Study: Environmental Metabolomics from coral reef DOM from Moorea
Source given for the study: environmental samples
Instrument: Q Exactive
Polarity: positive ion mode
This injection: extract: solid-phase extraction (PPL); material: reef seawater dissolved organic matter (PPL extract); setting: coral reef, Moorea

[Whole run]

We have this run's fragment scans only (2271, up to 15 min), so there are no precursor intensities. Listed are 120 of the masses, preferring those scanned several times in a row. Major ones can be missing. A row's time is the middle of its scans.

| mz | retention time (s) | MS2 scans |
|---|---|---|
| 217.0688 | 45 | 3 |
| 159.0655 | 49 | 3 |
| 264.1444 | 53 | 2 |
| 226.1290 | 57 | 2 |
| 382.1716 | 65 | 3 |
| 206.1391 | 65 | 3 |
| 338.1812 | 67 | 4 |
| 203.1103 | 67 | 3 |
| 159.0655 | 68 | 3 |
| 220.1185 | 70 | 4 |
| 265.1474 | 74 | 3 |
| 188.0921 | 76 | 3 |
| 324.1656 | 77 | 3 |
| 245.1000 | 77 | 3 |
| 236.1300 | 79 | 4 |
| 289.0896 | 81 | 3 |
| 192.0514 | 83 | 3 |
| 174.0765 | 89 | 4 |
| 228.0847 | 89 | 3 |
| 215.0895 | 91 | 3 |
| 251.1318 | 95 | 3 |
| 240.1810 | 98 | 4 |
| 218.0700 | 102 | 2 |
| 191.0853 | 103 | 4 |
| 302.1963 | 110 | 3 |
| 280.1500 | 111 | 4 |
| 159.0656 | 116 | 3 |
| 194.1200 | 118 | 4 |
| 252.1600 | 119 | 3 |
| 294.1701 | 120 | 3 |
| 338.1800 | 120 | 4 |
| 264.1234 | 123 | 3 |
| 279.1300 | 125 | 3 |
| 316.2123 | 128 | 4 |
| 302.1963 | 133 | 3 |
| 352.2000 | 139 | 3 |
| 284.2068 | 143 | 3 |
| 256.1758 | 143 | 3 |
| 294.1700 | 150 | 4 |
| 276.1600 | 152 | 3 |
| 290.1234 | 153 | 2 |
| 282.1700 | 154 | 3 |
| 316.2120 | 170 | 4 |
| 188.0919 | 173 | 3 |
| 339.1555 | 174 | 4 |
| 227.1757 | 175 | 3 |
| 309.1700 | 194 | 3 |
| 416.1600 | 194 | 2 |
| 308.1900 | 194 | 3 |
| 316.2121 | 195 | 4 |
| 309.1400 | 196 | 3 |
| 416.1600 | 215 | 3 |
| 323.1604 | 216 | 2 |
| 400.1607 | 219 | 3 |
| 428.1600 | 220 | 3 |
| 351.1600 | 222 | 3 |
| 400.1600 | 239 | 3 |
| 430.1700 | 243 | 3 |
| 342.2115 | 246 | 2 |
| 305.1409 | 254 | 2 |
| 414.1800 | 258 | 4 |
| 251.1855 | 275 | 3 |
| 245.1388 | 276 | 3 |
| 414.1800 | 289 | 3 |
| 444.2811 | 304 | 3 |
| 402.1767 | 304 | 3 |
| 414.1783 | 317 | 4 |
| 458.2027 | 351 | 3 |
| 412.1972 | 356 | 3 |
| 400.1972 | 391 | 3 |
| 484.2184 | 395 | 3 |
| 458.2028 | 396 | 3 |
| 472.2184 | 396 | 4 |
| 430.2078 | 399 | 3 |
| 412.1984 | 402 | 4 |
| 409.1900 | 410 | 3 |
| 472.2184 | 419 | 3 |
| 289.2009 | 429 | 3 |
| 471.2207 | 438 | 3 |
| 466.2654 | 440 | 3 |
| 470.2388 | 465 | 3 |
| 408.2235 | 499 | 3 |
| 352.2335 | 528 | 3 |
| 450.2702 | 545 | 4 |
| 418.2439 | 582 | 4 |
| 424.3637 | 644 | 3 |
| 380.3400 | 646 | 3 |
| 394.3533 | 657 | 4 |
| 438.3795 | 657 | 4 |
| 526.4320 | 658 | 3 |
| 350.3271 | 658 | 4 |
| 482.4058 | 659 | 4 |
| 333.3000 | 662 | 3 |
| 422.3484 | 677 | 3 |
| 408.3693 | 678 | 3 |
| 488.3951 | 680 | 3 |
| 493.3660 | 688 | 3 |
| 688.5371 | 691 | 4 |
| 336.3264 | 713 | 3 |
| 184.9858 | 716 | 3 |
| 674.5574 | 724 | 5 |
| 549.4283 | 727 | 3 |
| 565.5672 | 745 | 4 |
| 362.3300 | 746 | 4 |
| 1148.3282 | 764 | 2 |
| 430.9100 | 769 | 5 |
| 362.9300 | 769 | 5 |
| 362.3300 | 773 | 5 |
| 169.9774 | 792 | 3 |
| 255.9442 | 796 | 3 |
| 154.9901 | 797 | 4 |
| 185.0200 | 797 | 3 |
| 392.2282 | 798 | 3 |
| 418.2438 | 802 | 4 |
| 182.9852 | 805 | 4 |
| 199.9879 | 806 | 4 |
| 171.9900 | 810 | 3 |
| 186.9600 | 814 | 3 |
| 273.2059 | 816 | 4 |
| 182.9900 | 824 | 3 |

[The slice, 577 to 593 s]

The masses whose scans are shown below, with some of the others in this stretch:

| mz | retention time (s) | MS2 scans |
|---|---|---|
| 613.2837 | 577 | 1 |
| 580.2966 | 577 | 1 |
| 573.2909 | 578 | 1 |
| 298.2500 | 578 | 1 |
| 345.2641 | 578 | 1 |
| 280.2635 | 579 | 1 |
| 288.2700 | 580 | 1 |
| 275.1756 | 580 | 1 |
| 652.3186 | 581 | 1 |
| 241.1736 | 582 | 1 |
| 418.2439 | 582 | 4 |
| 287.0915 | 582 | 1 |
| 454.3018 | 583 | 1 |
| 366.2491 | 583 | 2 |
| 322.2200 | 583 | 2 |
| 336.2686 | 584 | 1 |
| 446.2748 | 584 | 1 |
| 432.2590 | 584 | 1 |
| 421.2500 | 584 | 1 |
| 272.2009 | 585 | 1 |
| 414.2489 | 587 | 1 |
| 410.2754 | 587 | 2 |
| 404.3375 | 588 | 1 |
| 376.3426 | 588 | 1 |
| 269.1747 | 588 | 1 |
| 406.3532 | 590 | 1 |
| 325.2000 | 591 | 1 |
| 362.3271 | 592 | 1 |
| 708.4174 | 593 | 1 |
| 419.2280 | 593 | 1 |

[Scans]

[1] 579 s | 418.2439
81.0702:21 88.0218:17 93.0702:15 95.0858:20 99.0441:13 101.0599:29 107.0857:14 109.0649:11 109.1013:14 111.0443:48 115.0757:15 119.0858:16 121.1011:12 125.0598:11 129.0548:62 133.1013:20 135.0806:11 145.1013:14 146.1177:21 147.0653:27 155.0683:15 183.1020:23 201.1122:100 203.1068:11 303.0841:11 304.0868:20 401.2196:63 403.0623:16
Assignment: Composition C20H36NO8+; not identified further.
Annotated peaks: 203.1068 C13H15O2+; 201.1122 C10H17O4+; 183.1020 C10H15O3+; 147.0653 C6H11O4+; 145.1013 C11H13+; 135.0806 C9H11O+; 133.1013 C10H13+; 129.0548 C6H9O3+; 125.0598 C7H9O2+; 121.1011 C9H13+; 119.0858 C9H11+; 115.0757 C6H11O2+; 111.0443 C6H7O2+; 109.1013 C8H13+; 109.0649 C7H9O+; 107.0857 C8H11+; 101.0599 C5H9O2+; 99.0441 C5H7O2+; 95.0858 C7H11+; 93.0702 C7H9+; 81.0702 C6H9+

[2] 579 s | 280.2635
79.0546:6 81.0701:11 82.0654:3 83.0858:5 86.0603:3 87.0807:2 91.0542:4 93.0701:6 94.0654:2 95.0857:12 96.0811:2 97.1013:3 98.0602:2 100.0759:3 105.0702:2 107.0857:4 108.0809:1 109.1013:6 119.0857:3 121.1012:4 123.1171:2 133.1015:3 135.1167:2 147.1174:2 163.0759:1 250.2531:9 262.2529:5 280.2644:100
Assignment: Composition C18H34NO+; not identified further.
Annotated peaks: 280.2644 C18H34NO+ precursor; 262.2529 C18H32N+; 250.2531 C17H32N+; 147.1174 C11H15+; 135.1167 C10H15+; 133.1015 C10H13+; 123.1171 C9H15+; 121.1012 C9H13+; 119.0857 C9H11+; 109.1013 C8H13+; 108.0809 C7H10N+; 107.0857 C8H11+; 105.0702 C8H9+; 100.0759 C5H10NO+; 98.0602 C5H8NO+; 97.1013 C7H13+; 96.0811 C6H10N+; 95.0857 C7H11+; 94.0654 C6H8N+; 93.0701 C7H9+; 91.0542 C7H7+; 87.0807 C5H11O+; 86.0603 C4H8NO+; 83.0858 C6H11+; 82.0654 C5H8N+; 81.0701 C6H9+; 79.0546 C6H7+

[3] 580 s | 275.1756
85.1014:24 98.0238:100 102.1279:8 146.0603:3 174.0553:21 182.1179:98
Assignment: Likely formula C16H22N2O2 ([M+H]+, ion C16H23N2O2+). Class: Benzene and substituted derivatives.
Annotated peaks: 182.1179 C10H16NO2+; 174.0553 C10H8NO2+; 102.1279 C6H16N+; 98.0238 C4H4NO2+; 85.1014 C6H13+

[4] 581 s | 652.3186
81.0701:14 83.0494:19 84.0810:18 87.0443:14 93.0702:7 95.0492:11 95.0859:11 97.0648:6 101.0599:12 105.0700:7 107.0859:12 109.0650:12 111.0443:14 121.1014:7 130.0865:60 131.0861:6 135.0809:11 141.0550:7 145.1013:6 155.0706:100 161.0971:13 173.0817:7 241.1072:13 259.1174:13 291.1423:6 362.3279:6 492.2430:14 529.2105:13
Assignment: Composition C29H50NO15+; not identified further. Class: Carboxylic acids and derivatives.
Annotated peaks: 492.2430 C22H38NO11+; 362.3279 C20H44NO4+; 259.1174 C12H19O6+; 241.1072 C12H17O5+; 173.0817 C8H13O4+; 161.0971 C11H13O+; 155.0706 C8H11O3+; 145.1013 C11H13+; 141.0550 C7H9O3+; 135.0809 C9H11O+; 131.0861 C10H11+; 121.1014 C9H13+; 111.0443 C6H7O2+; 109.0650 C7H9O+; 107.0859 C8H11+; 105.0700 C8H9+; 101.0599 C5H9O2+; 97.0648 C6H9O+; 95.0859 C7H11+; 95.0492 C6H7O+; 93.0702 C7H9+; 87.0443 C4H7O2+; 83.0494 C5H7O+; 81.0701 C6H9+

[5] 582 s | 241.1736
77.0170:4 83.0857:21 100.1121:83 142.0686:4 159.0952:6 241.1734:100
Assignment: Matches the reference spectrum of N,N'-Dicyclohexylthiourea. Formula C13H24N2S, ion [M+H]+, structure S=C(NC1CCCCC1)NC1CCCCC1.
Annotated peaks: 241.1734 C13H25N2S+ precursor; 159.0952 C7H15N2S+; 142.0686 C7H12NS+; 100.1121 C6H14N+; 83.0857 C6H11+

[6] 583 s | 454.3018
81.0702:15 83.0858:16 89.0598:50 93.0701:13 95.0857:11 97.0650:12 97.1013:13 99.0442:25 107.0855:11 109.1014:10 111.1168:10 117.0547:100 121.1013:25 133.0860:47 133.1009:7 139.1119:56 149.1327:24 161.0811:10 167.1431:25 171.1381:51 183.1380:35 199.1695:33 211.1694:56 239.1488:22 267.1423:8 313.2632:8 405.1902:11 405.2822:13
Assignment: Likely formula C21H40O9 ([M+NH4]+, ion C21H44NO9+).
Annotated peaks: 239.1488 C10H23O6+; 211.1694 C13H23O2+; 199.1695 C12H23O2+; 183.1380 C11H19O2+; 171.1381 C10H19O2+; 167.1431 C11H19O+; 161.0811 C7H13O4+; 149.1327 C11H17+; 139.1119 C9H15O+; 133.1009 C10H13+; 133.0860 C6H13O3+; 121.1013 C9H13+; 117.0547 C5H9O3+; 111.1168 C8H15+; 109.1014 C8H13+; 107.0855 C8H11+; 99.0442 C5H7O2+; 97.1013 C7H13+; 97.0650 C6H9O+; 95.0857 C7H11+; 93.0701 C7H9+; 89.0598 C4H9O2+; 83.0858 C6H11+; 81.0702 C6H9+

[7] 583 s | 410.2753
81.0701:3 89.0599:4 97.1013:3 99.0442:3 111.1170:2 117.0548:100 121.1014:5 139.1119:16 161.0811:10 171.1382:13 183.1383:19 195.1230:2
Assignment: Likely formula C19H36O8 ([M+NH4]+, ion C19H40NO8+).
Annotated peaks: 183.1383 C11H19O2+; 171.1382 C10H19O2+; 161.0811 C7H13O4+; 139.1119 C9H15O+; 121.1014 C9H13+; 117.0548 C5H9O3+

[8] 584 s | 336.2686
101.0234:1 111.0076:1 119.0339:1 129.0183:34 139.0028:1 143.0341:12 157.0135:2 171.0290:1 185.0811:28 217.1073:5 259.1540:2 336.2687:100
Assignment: By mass alone: 129.0183 C5H5O4+. No confident formula. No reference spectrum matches.

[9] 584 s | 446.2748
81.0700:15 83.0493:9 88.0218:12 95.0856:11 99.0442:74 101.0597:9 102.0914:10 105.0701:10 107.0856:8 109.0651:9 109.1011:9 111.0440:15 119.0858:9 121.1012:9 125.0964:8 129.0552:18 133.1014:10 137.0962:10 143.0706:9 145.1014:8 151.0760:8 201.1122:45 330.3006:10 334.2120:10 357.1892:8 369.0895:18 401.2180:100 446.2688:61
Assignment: Mass differences fit C2H7N to 401.2180. Formula candidates: C22H40NO8+, score 0.54. Under C22H40NO8+: assigned ions: 401.2180 C20H33O8+, 330.3006 C19H40NO3+, 201.1122 C10H17O4+, 151.0760 C9H11O2+, 145.1014 C11H13+, 143.0706 C7H11O3+, 137.0962 C9H13O+, 133.1014 C10H13+, 129.0552 C6H9O3+, 125.0964 C8H13O+, 121.1012 C9H13+, 119.0858 C9H11+, 111.0440 C6H7O2+, 109.1011 C8H13+, 109.0651 C7H9O+, 107.0856 C8H11+, 105.0701 C8H9+, 101.0597 C5H9O2+, 99.0442 C5H7O2+, 95.0856 C7H11+, 83.0493 C5H7O+, 81.0700 C6H9+. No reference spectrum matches.

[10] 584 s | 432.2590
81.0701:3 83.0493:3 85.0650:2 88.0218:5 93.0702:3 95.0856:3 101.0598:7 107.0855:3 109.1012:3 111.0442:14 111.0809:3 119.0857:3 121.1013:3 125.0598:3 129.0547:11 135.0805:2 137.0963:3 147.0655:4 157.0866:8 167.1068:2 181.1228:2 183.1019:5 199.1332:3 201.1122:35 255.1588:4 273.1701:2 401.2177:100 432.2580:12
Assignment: Best ion formula, uncertain: C21H38NO8+.
Annotated peaks: 432.2580 C21H38NO8+ precursor; 401.2177 C20H33O8+; 201.1122 C10H17O4+; 183.1019 C10H15O3+; 157.0866 C8H13O3+; 147.0655 C6H11O4+; 129.0547 C6H9O3+; 111.0442 C6H7O2+; 101.0598 C5H9O2+

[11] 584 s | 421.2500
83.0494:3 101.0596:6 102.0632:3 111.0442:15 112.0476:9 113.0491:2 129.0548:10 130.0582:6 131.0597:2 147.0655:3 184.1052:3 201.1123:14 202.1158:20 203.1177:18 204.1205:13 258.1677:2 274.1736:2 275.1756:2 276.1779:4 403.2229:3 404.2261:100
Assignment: Reads as magnesium adduct ion (MgC18H39NO8+).

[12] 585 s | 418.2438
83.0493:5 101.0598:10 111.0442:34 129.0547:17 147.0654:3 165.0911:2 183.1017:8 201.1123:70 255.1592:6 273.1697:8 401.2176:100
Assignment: Composition C20H36NO8+; not identified further. Class: Carboxylic acids and derivatives.
Annotated peaks: 401.2176 C20H33O8+; 273.1697 C14H25O5+; 255.1592 C14H23O4+; 201.1123 C10H17O4+; 183.1017 C10H15O3+; 129.0547 C6H9O3+; 111.0442 C6H7O2+; 101.0598 C5H9O2+; 83.0493 C5H7O+

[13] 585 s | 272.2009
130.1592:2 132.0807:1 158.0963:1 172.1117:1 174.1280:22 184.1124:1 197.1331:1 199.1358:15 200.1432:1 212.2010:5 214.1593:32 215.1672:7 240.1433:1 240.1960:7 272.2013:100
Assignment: Best ion formula, uncertain: C18H26NO+.
Annotated peaks: 272.2013 C18H26NO+ precursor; 215.1672 C15H21N+•; 214.1593 C15H20N+; 199.1358 C14H17N+•; 174.1280 C12H16N+; 130.1592 C8H20N+

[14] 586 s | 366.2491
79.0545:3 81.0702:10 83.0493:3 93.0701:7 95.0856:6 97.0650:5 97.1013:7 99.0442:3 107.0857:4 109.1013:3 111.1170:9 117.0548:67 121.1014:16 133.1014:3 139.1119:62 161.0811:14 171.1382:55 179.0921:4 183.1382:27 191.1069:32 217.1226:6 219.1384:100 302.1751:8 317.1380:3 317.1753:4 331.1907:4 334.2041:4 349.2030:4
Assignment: Likely formula C17H32O7 ([M+NH4]+, ion C17H36NO7+).
Annotated peaks: 219.1384 C14H19O2+; 191.1069 C12H15O2+; 183.1382 C11H19O2+; 179.0921 C7H15O5+; 171.1382 C10H19O2+; 161.0811 C7H13O4+; 139.1119 C9H15O+; 121.1014 C9H13+; 117.0548 C5H9O3+; 111.1170 C8H15+; 97.1013 C7H13+; 97.0650 C6H9O+; 95.0856 C7H11+; 93.0701 C7H9+; 81.0702 C6H9+

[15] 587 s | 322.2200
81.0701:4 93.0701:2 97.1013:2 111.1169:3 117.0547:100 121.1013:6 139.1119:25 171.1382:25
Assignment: By mass alone: 139.1119 C9H15O+, 121.1013 C9H13+, 117.0547 C5H9O3+. No confident formula. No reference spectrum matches.

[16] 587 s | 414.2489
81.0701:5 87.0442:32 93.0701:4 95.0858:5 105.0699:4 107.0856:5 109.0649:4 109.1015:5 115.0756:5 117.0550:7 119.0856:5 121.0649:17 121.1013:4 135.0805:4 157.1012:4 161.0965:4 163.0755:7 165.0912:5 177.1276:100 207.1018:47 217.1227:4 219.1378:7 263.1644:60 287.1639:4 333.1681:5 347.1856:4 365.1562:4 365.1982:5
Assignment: Likely formula C21H32O7 ([M+NH4]+, ion C21H36NO7+). Class: Benzene and substituted derivatives.
Annotated peaks: 347.1856 C20H27O5+; 263.1644 C16H23O3+; 219.1378 C14H19O2+; 207.1018 C12H15O3+; 177.1276 C12H17O+; 165.0912 C10H13O2+; 163.0755 C10H11O2+; 161.0965 C11H13O+; 157.1012 C12H13+; 121.0649 C8H9O+; 119.0856 C9H11+; 117.0550 C5H9O3+; 115.0756 C6H11O2+; 109.1015 C8H13+; 107.0856 C8H11+; 105.0699 C8H9+; 95.0858 C7H11+; 93.0701 C7H9+; 87.0442 C4H7O2+; 81.0701 C6H9+

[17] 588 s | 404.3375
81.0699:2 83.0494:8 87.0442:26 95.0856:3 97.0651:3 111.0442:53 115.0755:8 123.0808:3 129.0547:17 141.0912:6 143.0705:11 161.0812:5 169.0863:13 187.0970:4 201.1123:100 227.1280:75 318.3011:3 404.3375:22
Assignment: Best ion formula, uncertain: C22H46NO5+.
Annotated peaks: 404.3375 C22H46NO5+ precursor; 201.1123 C10H17O4+; 169.0863 C9H13O3+; 161.0812 C7H13O4+; 143.0705 C7H11O3+; 141.0912 C8H13O2+; 129.0547 C6H9O3+; 115.0755 C6H11O2+; 111.0442 C6H7O2+; 87.0442 C4H7O2+; 83.0494 C5H7O+

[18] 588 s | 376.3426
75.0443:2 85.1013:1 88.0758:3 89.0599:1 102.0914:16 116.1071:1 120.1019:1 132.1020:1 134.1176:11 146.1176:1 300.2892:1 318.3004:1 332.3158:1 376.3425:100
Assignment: Composition C21H46NO4+; not identified further. Class: Organonitrogen compounds.
Annotated peaks: 376.3425 C21H46NO4+ precursor; 332.3158 C19H42NO3+; 318.3004 C18H40NO3+; 146.1176 C7H16NO2+; 134.1176 C6H16NO2+; 132.1020 C6H14NO2+; 120.1019 C5H14NO2+; 116.1071 C6H14NO+; 102.0914 C5H12NO+; 88.0758 C4H10NO+; 85.1013 C6H13+; 75.0443 C3H7O2+

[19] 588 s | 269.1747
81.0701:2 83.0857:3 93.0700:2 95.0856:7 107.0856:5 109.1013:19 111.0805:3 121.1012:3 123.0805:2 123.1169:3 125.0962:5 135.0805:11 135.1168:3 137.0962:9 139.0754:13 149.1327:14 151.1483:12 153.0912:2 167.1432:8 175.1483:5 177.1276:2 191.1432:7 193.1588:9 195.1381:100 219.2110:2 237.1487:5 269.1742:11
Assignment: Likely formula C15H24O4 ([M+H]+, ion C15H25O4+).
Annotated peaks: 269.1742 C15H25O4+ precursor; 237.1487 C14H21O3+; 195.1381 C12H19O2+; 193.1588 C13H21O+; 191.1432 C13H19O+; 175.1483 C13H19+; 167.1432 C11H19O+; 151.1483 C11H19+; 149.1327 C11H17+; 139.0754 C8H11O2+; 137.0962 C9H13O+; 135.0805 C9H11O+; 125.0962 C8H13O+; 109.1013 C8H13+; 107.0856 C8H11+; 95.0856 C7H11+

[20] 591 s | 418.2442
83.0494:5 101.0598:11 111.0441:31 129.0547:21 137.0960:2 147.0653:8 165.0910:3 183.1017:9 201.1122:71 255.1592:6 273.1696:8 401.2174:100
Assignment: Composition C20H36NO8+; not identified further. Class: Carboxylic acids and derivatives.
Annotated peaks: 401.2174 C20H33O8+; 273.1696 C14H25O5+; 255.1592 C14H23O4+; 201.1122 C10H17O4+; 183.1017 C10H15O3+; 147.0653 C6H11O4+; 129.0547 C6H9O3+; 111.0441 C6H7O2+; 101.0598 C5H9O2+; 83.0494 C5H7O+

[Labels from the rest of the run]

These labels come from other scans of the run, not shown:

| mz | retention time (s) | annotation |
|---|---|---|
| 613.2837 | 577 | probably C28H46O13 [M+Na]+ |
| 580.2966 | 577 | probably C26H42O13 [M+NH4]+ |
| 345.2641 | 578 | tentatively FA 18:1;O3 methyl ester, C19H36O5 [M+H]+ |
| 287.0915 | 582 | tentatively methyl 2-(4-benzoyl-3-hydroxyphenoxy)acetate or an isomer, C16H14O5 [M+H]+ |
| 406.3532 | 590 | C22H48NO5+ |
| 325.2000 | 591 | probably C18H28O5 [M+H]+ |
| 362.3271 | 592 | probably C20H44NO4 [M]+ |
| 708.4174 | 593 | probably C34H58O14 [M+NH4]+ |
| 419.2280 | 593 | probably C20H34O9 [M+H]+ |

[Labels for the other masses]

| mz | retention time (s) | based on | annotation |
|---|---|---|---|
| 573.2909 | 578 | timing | probably [M+H-H2O]+ of the molecule that gives 613.2837 (C28H46O13) |
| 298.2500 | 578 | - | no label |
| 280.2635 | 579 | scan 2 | C18H34NO+ |
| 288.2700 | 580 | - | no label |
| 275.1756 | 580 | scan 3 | probably C16H22N2O2 [M+H]+ |
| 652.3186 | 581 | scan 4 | C29H50NO15+ |
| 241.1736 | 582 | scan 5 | putatively N,N'-Dicyclohexylthiourea, C13H24N2S [M+H]+, usually a lab contaminant |
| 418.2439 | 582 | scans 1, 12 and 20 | C20H36NO8+ |
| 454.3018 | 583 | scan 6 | probably C21H40O9 [M+NH4]+ |
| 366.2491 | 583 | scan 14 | probably C17H32O7 [M+NH4]+ |
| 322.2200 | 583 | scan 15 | no label |
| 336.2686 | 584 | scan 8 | no label |
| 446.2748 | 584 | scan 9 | no label |
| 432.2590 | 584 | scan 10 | tentatively C21H38NO8+ |
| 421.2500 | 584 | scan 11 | probably a magnesium adduct ion |
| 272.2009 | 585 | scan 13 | tentatively C18H26NO+ |
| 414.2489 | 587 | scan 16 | probably C21H32O7 [M+NH4]+ |
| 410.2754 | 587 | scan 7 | probably C19H36O8 [M+NH4]+ |
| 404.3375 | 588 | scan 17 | tentatively C22H46NO5+ |
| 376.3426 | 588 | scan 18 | C21H46NO4+ |
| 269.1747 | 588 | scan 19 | probably C15H24O4 [M+H]+ |

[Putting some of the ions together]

- At 577 s, 2 masses probably come from one molecule, C28H46O13: 613.2837 [M+Na]+ and 573.2909 [M+H-H2O]+.